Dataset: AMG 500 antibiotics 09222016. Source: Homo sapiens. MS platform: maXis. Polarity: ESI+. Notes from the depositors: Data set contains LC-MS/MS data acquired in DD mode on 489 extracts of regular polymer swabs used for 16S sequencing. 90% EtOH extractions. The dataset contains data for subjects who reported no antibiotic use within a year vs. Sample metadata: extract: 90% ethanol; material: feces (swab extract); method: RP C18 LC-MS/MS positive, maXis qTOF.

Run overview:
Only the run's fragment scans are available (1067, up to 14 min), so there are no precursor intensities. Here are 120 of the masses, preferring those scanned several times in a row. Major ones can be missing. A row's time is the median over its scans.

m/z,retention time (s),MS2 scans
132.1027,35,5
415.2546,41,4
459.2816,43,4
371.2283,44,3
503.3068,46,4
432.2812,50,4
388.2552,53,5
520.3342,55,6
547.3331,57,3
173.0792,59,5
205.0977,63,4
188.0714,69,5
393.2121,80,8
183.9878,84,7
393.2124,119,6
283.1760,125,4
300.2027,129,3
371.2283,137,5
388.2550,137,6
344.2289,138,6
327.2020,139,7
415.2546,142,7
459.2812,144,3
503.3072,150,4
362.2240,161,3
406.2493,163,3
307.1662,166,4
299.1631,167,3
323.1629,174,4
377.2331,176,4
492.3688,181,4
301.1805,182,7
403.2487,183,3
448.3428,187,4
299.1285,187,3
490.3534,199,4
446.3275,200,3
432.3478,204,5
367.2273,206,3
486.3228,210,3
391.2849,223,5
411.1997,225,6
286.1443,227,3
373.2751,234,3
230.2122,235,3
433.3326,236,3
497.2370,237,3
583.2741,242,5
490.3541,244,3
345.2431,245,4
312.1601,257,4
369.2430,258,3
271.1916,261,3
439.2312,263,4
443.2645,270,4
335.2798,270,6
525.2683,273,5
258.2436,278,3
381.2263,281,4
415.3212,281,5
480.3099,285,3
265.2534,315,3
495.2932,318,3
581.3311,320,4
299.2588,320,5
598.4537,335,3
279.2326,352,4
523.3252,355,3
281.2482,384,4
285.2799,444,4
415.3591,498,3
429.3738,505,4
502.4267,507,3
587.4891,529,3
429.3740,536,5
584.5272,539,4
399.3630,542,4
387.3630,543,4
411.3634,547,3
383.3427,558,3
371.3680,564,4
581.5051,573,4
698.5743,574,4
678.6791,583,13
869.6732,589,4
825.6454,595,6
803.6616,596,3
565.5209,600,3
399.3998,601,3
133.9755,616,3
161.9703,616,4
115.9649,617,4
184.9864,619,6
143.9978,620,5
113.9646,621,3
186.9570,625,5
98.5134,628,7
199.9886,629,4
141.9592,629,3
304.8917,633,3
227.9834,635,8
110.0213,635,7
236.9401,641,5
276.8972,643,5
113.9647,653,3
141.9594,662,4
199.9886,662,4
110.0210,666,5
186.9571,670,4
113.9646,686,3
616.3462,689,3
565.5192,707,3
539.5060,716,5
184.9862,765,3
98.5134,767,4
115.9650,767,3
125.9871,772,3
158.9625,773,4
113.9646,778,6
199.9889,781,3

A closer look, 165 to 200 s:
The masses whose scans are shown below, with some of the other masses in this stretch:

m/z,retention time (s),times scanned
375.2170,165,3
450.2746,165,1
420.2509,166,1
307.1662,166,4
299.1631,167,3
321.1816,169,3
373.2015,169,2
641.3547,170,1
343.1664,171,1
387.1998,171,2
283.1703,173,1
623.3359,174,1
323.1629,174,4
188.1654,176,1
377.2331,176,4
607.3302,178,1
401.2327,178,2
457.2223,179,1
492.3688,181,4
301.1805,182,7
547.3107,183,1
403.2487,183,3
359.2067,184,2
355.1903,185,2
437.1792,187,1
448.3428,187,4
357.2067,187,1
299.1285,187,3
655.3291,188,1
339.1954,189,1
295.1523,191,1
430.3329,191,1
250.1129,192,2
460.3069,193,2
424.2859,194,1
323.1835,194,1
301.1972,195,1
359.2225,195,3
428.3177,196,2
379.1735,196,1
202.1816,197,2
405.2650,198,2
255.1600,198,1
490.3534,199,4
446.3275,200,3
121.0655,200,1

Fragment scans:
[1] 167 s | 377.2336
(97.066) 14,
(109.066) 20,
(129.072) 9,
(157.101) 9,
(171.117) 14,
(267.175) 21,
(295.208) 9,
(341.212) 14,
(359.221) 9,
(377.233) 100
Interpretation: Ion formula C22H33O5+; adduct and structure open. Likely class: Steroids and steroid derivatives.
Possible structures for C22H32O5 [M+H]+ (probability):
COC(=O)C1(OC)CCC2C3CCC4=CC(=O)CCC4(C)C3C(O)CC21C, p=7%
CC12CCC(=O)C=C1CCC1(CO)C2CCC2(C)C1CCC2(O)C(=O)CO, p=6%
COCC12CC(O)C3C(CCC4=CC(=O)CCC43C)C1CCC2C(=O)CO, p=5%
other, p=82%
Fragment ions:
97.066 C6H9O+
109.066 C7H9O+
157.101 C12H13+
171.117 C13H15+
267.175 C19H23O+
295.208 C21H27O+
341.212 C22H29O3+
377.233 C22H33O5+ (precursor)

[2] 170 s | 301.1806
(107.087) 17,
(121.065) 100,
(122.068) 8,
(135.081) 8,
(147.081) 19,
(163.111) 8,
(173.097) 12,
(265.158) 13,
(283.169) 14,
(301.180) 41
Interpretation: Likely formula C19H24O3 ([M+H]+, ion C19H25O3+).
Possible structures for C19H24O3 [M+H]+ (probability):
Testolactone, CC12CCC3C(CCC4=CC(=O)C=CC43C)C1CCC(=O)O2, p=6%
CC12CCC3C(CCC4=CC(=O)C=CC43C)C1CC(=O)OC2, p=4%
CC12C=CC(=O)CC1=CC(O)C1C2CCC2(C)C(=O)CCC12, p=3%
CC12C=CC(=O)C=C1CCC1C2C(O)CC2(C)C(=O)CCC12, p=3%
other, p=84%
Fragment ions:
107.087 C8H11+
121.065 C8H9O+
135.081 C9H11O+
147.081 C10H11O+
173.097 C12H13O+
301.180 C19H25O3+ (precursor)

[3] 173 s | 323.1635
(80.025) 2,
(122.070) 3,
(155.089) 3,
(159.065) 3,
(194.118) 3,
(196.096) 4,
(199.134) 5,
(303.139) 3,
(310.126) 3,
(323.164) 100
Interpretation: Not annotated.

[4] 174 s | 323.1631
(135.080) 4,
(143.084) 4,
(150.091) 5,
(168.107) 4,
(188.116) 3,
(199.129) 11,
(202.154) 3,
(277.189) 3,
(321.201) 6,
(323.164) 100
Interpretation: Ion formula C19H24NaO3+; adduct and structure open. Another ion of the same compound would help confirm this.

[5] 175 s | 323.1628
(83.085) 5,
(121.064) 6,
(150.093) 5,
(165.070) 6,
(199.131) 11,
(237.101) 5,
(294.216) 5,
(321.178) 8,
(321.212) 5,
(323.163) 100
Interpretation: Ion formula C19H24NaO3+; adduct and structure open. Another ion of the same compound would help confirm this.

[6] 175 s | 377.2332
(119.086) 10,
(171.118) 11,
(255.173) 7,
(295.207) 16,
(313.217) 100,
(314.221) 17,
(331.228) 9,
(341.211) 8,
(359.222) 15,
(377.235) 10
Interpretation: Likely formula C22H32O5 ([M+H]+, ion C22H33O5+).
Fragment ions:
119.086 C9H11+
171.118 C13H15+
295.207 C21H27O+
313.217 C21H29O2+
331.228 C21H31O3+
341.211 C22H29O3+
359.222 C22H31O4+
377.235 C22H33O5+ (precursor)

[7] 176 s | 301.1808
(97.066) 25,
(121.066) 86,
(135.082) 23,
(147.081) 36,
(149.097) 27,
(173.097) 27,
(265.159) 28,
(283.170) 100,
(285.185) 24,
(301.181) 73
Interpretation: Likely formula C19H24O3 ([M+H]+, ion C19H25O3+).
Possible structures for C19H24O3 [M+H]+ (probability):
CC12C=CC(=O)C=C1CCC1C2C(O)CC2(C)C(=O)CCC12, p=15%
CC12C=CC(=O)CC1=CC(O)C1C2CCC2(C)C(=O)CCC12, p=4%
CC12C=CC(=O)C=C1CCC1C2CC(O)C2(C)C(=O)CCC12, p=3%
14-Hydroxyandrosta-1,4-diene-3,17-dione, CC12C=CC(=O)C=C1CCC1C2CCC2(C)C(=O)CCC12O, p=3%
other, p=75%
Fragment ions:
97.066 C6H9O+
121.066 C8H9O+
135.082 C9H11O+
147.081 C10H11O+
149.097 C10H13O+
173.097 C12H13O+
265.159 C19H21O+
283.170 C19H23O2+
301.181 C19H25O3+ (precursor)

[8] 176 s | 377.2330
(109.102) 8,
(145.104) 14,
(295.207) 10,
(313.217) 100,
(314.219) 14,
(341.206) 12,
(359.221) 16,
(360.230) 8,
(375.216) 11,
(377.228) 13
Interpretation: Likely formula C22H32O5 ([M+H]+, ion C22H33O5+).
Fragment ions:
109.102 C8H13+
295.207 C21H27O+
313.217 C21H29O2+

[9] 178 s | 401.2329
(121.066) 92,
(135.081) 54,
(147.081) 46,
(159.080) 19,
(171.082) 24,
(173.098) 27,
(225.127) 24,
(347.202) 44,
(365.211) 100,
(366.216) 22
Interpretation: Likely formula C24H32O5 ([M+H]+, ion C24H33O5+).
Fragment ions:
121.066 C8H9O+
135.081 C9H11O+
147.081 C10H11O+
171.082 C12H11O+
173.098 C12H13O+
347.202 C24H27O2+

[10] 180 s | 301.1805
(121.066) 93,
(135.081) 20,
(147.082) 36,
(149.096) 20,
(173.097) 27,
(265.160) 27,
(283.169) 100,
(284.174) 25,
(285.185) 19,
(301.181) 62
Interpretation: Ion formula C19H25O3+; adduct and structure open.
Fragment ions:
121.066 C8H9O+
135.081 C9H11O+
147.082 C10H11O+
149.096 C10H13O+
173.097 C12H13O+
265.160 C19H21O+
283.169 C19H23O2+
301.181 C19H25O3+ (precursor)

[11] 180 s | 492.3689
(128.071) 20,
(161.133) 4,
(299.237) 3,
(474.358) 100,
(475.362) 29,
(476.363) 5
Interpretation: Likely formula C29H49NO5 ([M+H]+, ion C29H50NO5+).
Fragment ions:
128.071 C6H10NO2+
161.133 C12H17+
474.358 C29H48NO4+

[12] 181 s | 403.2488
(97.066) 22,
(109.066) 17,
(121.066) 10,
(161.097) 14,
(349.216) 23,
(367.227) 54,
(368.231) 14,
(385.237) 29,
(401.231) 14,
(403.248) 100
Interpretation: Likely formula C24H34O5 ([M+H]+, ion C24H35O5+).
Fragment ions:
97.066 C6H9O+
109.066 C7H9O+
121.066 C8H9O+
161.097 C11H13O+
367.227 C24H31O3+
403.248 C24H35O5+ (precursor)

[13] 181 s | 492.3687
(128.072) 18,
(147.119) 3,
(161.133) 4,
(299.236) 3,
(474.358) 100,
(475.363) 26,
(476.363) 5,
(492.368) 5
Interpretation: Likely formula C29H49NO5 ([M+H]+, ion C29H50NO5+). Likely class: Steroids and steroid derivatives.
Fragment ions:
128.072 C6H10NO2+
474.358 C29H48NO4+
492.368 C29H50NO5+ (precursor)

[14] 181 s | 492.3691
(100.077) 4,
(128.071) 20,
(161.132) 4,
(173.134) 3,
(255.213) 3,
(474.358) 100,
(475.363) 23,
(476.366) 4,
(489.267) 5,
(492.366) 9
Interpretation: Likely formula C29H49NO5 ([M+H]+, ion C29H50NO5+). Likely class: Steroids and steroid derivatives.
Fragment ions:
128.071 C6H10NO2+
474.358 C29H48NO4+
492.366 C29H50NO5+ (precursor)

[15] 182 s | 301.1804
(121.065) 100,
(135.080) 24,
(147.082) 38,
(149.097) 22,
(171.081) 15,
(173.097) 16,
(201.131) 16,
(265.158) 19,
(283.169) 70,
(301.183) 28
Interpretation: Likely formula C19H24O3 ([M+H]+, ion C19H25O3+). Likely class: Steroids and steroid derivatives.
Possible structures for C19H24O3 [M+H]+ (probability):
CC12C=CC(=O)C=C1CCC1C2C(O)CC2(C)C(=O)CCC12, p=14%
CC12C=CC(=O)CC1=CC(O)C1C2CCC2(C)C(=O)CCC12, p=4%
CC12C=CC(=O)C=C1CCC1C2CC(O)C2(C)C(=O)CCC12, p=3%
14-Hydroxyandrosta-1,4-diene-3,17-dione, CC12C=CC(=O)C=C1CCC1C2CCC2(C)C(=O)CCC12O, p=3%
other, p=76%
Fragment ions:
121.065 C8H9O+
147.082 C10H11O+
149.097 C10H13O+
171.081 C12H11O+
173.097 C12H13O+
283.169 C19H23O2+
301.183 C19H25O3+ (precursor)

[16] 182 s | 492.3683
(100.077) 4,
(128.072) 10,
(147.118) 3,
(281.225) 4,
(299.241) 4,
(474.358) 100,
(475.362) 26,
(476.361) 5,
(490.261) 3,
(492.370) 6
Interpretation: Likely formula C29H49NO5 ([M+H]+, ion C29H50NO5+).
Fragment ions:
128.072 C6H10NO2+
474.358 C29H48NO4+
492.370 C29H50NO5+ (precursor)

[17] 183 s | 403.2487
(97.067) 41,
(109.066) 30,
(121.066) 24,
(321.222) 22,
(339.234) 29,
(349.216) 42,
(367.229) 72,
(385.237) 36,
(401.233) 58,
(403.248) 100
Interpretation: Ion formula C24H35O5+; adduct and structure open.

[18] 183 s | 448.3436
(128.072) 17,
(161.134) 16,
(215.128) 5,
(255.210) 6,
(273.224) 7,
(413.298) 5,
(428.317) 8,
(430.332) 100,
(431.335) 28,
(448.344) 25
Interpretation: Ion formula C27H46NO4+; adduct and structure open.
Fragment ions:
128.072 C6H10NO2+
161.134 C12H17+
215.128 C11H19O4+
273.224 C19H29O+
430.332 C27H44NO3+
448.344 C27H46NO4+ (precursor)

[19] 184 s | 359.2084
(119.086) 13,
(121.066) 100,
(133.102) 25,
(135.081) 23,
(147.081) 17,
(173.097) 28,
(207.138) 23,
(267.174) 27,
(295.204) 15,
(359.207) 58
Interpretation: Ion formula probably C18H31O7+. Another ion of the same compound would help confirm this.
Fragment ions:
119.086 C9H11+
121.066 C8H9O+
133.102 C10H13+
135.081 C9H11O+
147.081 C10H11O+
173.097 C12H13O+
359.207 C18H31O7+ (precursor)

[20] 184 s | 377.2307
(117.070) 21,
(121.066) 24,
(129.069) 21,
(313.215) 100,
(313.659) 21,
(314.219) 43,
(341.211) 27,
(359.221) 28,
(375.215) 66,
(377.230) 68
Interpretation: Ion formula probably C20H34NaO5+.

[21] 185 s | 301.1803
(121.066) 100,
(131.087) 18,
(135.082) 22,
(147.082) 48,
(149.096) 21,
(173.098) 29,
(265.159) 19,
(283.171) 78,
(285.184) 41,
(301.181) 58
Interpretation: Likely formula C19H24O3 ([M+H]+, ion C19H25O3+).
Possible structures for C19H24O3 [M+H]+ (probability):
CC12C=CC(=O)C=C1CCC1C2C(O)CC2(C)C(=O)CCC12, p=14%
CC12C=CC(=O)CC1=CC(O)C1C2CCC2(C)C(=O)CCC12, p=4%
CC12C=CC(=O)C=C1CCC1C2CC(O)C2(C)C(=O)CCC12, p=3%
14-Hydroxyandrosta-1,4-diene-3,17-dione, CC12C=CC(=O)C=C1CCC1C2CCC2(C)C(=O)CCC12O, p=3%
other, p=76%
Fragment ions:
121.066 C8H9O+
131.087 C10H11+
147.082 C10H11O+
173.098 C12H13O+
265.159 C19H21O+
283.171 C19H23O2+
301.181 C19H25O3+ (precursor)

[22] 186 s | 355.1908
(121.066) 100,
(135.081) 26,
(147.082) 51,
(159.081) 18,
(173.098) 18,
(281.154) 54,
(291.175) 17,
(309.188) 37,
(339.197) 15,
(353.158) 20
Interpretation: Ion formula C22H27O4+; adduct and structure open.
Fragment ions:
121.066 C8H9O+
135.081 C9H11O+
147.082 C10H11O+
159.081 C11H11O+
281.154 C19H21O2+
291.175 C21H23O+
309.188 C21H25O2+

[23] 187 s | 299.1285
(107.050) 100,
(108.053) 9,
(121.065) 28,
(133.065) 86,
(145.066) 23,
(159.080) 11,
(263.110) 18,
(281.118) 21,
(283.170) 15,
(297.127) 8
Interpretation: Formula C18H18O4, ion [M+H]+. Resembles Enterolactone (O=C1OCC(Cc2cccc(O)c2)C1Cc1cccc(O)c1) but not peak for peak; possibly an isomer.
Fragment ions:
107.050 C7H7O+
121.065 C8H9O+
133.065 C9H9O+
145.066 C10H9O+
159.080 C11H11O+
281.118 C18H17O3+

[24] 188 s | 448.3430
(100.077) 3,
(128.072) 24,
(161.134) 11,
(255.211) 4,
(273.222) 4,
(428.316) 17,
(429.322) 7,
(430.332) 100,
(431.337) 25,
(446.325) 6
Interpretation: Ion formula C27H46NO4+; adduct and structure open. Likely class: Steroids and steroid derivatives.
Fragment ions:
128.072 C6H10NO2+
161.134 C12H17+
273.222 C19H29O+
430.332 C27H44NO3+

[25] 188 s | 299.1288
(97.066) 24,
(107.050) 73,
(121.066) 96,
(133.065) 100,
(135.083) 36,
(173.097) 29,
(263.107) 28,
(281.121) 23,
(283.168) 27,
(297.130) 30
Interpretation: Ion formula C18H19O4+; adduct and structure open.
Possible structures for C18H18O4 [M+H]+ (probability):
Enterolactone, O=C1OCC(Cc2cccc(O)c2)C1Cc1cccc(O)c1, p=26%
other, p=74%
Fragment ions:
97.066 C6H9O+
107.050 C7H7O+
121.066 C8H9O+
133.065 C9H9O+
173.097 C12H13O+
263.107 C18H15O2+

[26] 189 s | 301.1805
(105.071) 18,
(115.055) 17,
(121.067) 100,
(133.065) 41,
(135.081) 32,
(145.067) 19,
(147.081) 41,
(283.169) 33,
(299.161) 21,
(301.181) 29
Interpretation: Ion formula C19H25O3+; adduct and structure open. A better scan would help confirm this.

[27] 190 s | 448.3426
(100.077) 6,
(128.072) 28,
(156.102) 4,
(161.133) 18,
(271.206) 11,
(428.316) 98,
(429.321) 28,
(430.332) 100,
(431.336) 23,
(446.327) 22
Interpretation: Ion formula C27H46NO4+; adduct and structure open.

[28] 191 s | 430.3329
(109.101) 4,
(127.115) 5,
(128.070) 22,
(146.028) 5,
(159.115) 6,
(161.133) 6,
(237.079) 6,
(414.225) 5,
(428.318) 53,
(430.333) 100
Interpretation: Ion formula C27H44NO3+; adduct and structure open.

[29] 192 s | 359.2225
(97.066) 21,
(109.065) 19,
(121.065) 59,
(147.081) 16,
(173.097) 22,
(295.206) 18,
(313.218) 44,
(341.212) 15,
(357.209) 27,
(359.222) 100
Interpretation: Ion formula C22H31O4+; adduct and structure open. Likely class: Steroids and steroid derivatives.
Fragment ions:
97.066 C6H9O+
109.065 C7H9O+
121.065 C8H9O+
147.081 C10H11O+
173.097 C12H13O+
295.206 C21H27O+
313.218 C21H29O2+
341.212 C22H29O3+
359.222 C22H31O4+ (precursor)

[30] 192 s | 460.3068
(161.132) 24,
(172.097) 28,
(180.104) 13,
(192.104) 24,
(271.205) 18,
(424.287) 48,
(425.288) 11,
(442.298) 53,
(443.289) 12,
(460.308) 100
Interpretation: Ion formula C27H42NO5+; adduct and structure open.

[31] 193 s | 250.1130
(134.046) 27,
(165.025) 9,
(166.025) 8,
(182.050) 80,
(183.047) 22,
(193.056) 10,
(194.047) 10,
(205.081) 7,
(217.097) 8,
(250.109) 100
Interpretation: Precursor loses C5H8 to 182.050.

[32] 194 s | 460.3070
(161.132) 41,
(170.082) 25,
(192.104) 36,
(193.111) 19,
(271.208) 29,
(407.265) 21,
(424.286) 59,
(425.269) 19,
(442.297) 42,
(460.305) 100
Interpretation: Precursor loses H2O to 442.297, 2 H2O to 424.286. Small ions: 170.082 C8H12NO3+, 161.132 C12H17+.

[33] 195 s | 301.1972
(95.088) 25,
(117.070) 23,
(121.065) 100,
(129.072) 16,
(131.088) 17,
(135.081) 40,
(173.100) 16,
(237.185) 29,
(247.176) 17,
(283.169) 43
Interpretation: Small ions: 117.070 C9H9+.

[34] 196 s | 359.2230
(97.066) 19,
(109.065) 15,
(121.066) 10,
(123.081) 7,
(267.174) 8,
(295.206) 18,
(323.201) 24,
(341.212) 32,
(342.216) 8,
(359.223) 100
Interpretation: Likely formula C22H30O4 ([M+H]+, ion C22H31O4+).
Fragment ions:
97.066 C6H9O+
109.065 C7H9O+
121.066 C8H9O+
123.081 C8H11O+
295.206 C21H27O+
323.201 C22H27O2+
341.212 C22H29O3+
359.223 C22H31O4+ (precursor)

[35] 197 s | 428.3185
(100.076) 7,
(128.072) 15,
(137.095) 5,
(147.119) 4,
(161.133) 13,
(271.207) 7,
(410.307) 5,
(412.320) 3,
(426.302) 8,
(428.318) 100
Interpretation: Ion formula probably C27H42NO3+. A better scan would help confirm this.
Fragment ions:
100.076 C5H10NO+
128.072 C6H10NO2+
161.133 C12H17+
271.207 C19H27O+
410.307 C27H40NO2+
428.318 C27H42NO3+ (precursor)

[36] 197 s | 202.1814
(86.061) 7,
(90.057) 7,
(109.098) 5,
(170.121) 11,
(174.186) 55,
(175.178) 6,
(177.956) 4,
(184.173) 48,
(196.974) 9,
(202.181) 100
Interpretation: Ion formula C11H24NO2+; adduct and structure open. A better scan would help confirm this.

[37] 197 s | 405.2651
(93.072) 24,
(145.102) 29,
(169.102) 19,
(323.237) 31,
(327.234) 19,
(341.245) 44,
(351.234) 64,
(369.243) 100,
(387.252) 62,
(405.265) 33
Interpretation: Ion formula C24H37O5+; adduct and structure open.
Possible structures for C24H36O5 [M+H]+ (probability):
3alpha,12alpha-Dihydroxy-6-oxo-5beta-chol-7-en-24-oic Acid, CC(CCC(=O)O)C1CCC2C3=CC(=O)C4CC(O)CCC4(C)C3CC(O)C21C, p=5%
3alpha-Hydroxy-1,7-dioxo-5beta-cholan-24-oic Acid, CC(CCC(=O)O)C1CCC2C3C(=O)CC4CC(O)CC(=O)C4(C)C3CCC12C, p=3%
3alpha,11-Dihydroxy-12-oxo-5beta-chol-9(11)-en-24-oic Acid, CC(CCC(=O)O)C1CCC2C3CCC4CC(O)CCC4(C)C3=C(O)C(=O)C12C, p=3%
other, p=89%
Fragment ions:
145.102 C11H13+
169.102 C13H13+
327.234 C22H31O2+
351.234 C24H31O2+
369.243 C24H33O3+
405.265 C24H37O5+ (precursor)

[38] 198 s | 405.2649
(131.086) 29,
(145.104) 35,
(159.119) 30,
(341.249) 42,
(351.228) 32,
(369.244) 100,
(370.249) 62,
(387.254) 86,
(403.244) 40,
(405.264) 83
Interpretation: Ion formula C24H37O5+; adduct and structure open.

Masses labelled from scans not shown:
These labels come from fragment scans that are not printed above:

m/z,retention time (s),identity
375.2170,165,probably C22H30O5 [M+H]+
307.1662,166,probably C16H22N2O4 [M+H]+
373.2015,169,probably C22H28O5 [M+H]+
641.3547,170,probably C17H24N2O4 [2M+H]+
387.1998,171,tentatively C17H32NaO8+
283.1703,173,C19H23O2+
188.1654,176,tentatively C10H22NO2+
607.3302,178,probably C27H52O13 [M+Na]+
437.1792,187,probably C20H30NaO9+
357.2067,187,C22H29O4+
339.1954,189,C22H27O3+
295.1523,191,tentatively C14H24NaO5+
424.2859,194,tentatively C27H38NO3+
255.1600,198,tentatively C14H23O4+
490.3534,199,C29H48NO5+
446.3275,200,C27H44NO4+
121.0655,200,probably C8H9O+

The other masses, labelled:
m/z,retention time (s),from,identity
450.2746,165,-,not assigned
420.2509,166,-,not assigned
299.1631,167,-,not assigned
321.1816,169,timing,probably [M+H]+ of the molecule that gives 641.3547 (C17H24N2O4)
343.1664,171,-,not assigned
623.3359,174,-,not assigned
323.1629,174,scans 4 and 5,probably C19H24NaO3+
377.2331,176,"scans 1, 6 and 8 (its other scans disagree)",probably C22H32O5 [M+H]+
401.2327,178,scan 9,probably C24H32O5 [M+H]+
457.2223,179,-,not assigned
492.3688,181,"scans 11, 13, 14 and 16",probably C29H49NO5 [M+H]+
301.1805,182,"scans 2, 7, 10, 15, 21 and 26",probably C19H24O3 [M+H]+
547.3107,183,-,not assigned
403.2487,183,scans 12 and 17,probably C24H34O5 [M+H]+
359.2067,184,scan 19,tentatively C18H31O7+
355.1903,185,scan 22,C22H27O4+
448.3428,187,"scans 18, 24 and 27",C27H46NO4+
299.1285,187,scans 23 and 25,"tentatively Enterolactone or an isomer, C18H18O4 [M+H]+"
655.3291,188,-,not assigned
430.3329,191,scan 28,probably C27H44NO3+
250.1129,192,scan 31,not assigned
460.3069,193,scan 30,probably C27H42NO5+
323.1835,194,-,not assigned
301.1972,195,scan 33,not assigned
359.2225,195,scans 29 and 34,probably C22H30O4 [M+H]+
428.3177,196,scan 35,tentatively C27H42NO3+
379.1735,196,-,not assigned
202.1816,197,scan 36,probably C11H24NO2+
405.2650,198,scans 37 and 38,C24H37O5+

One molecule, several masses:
- At 170 s, 2 masses probably come from one molecule, C17H24N2O4: 641.3547 [2M+H]+ and 321.1816 [M+H]+.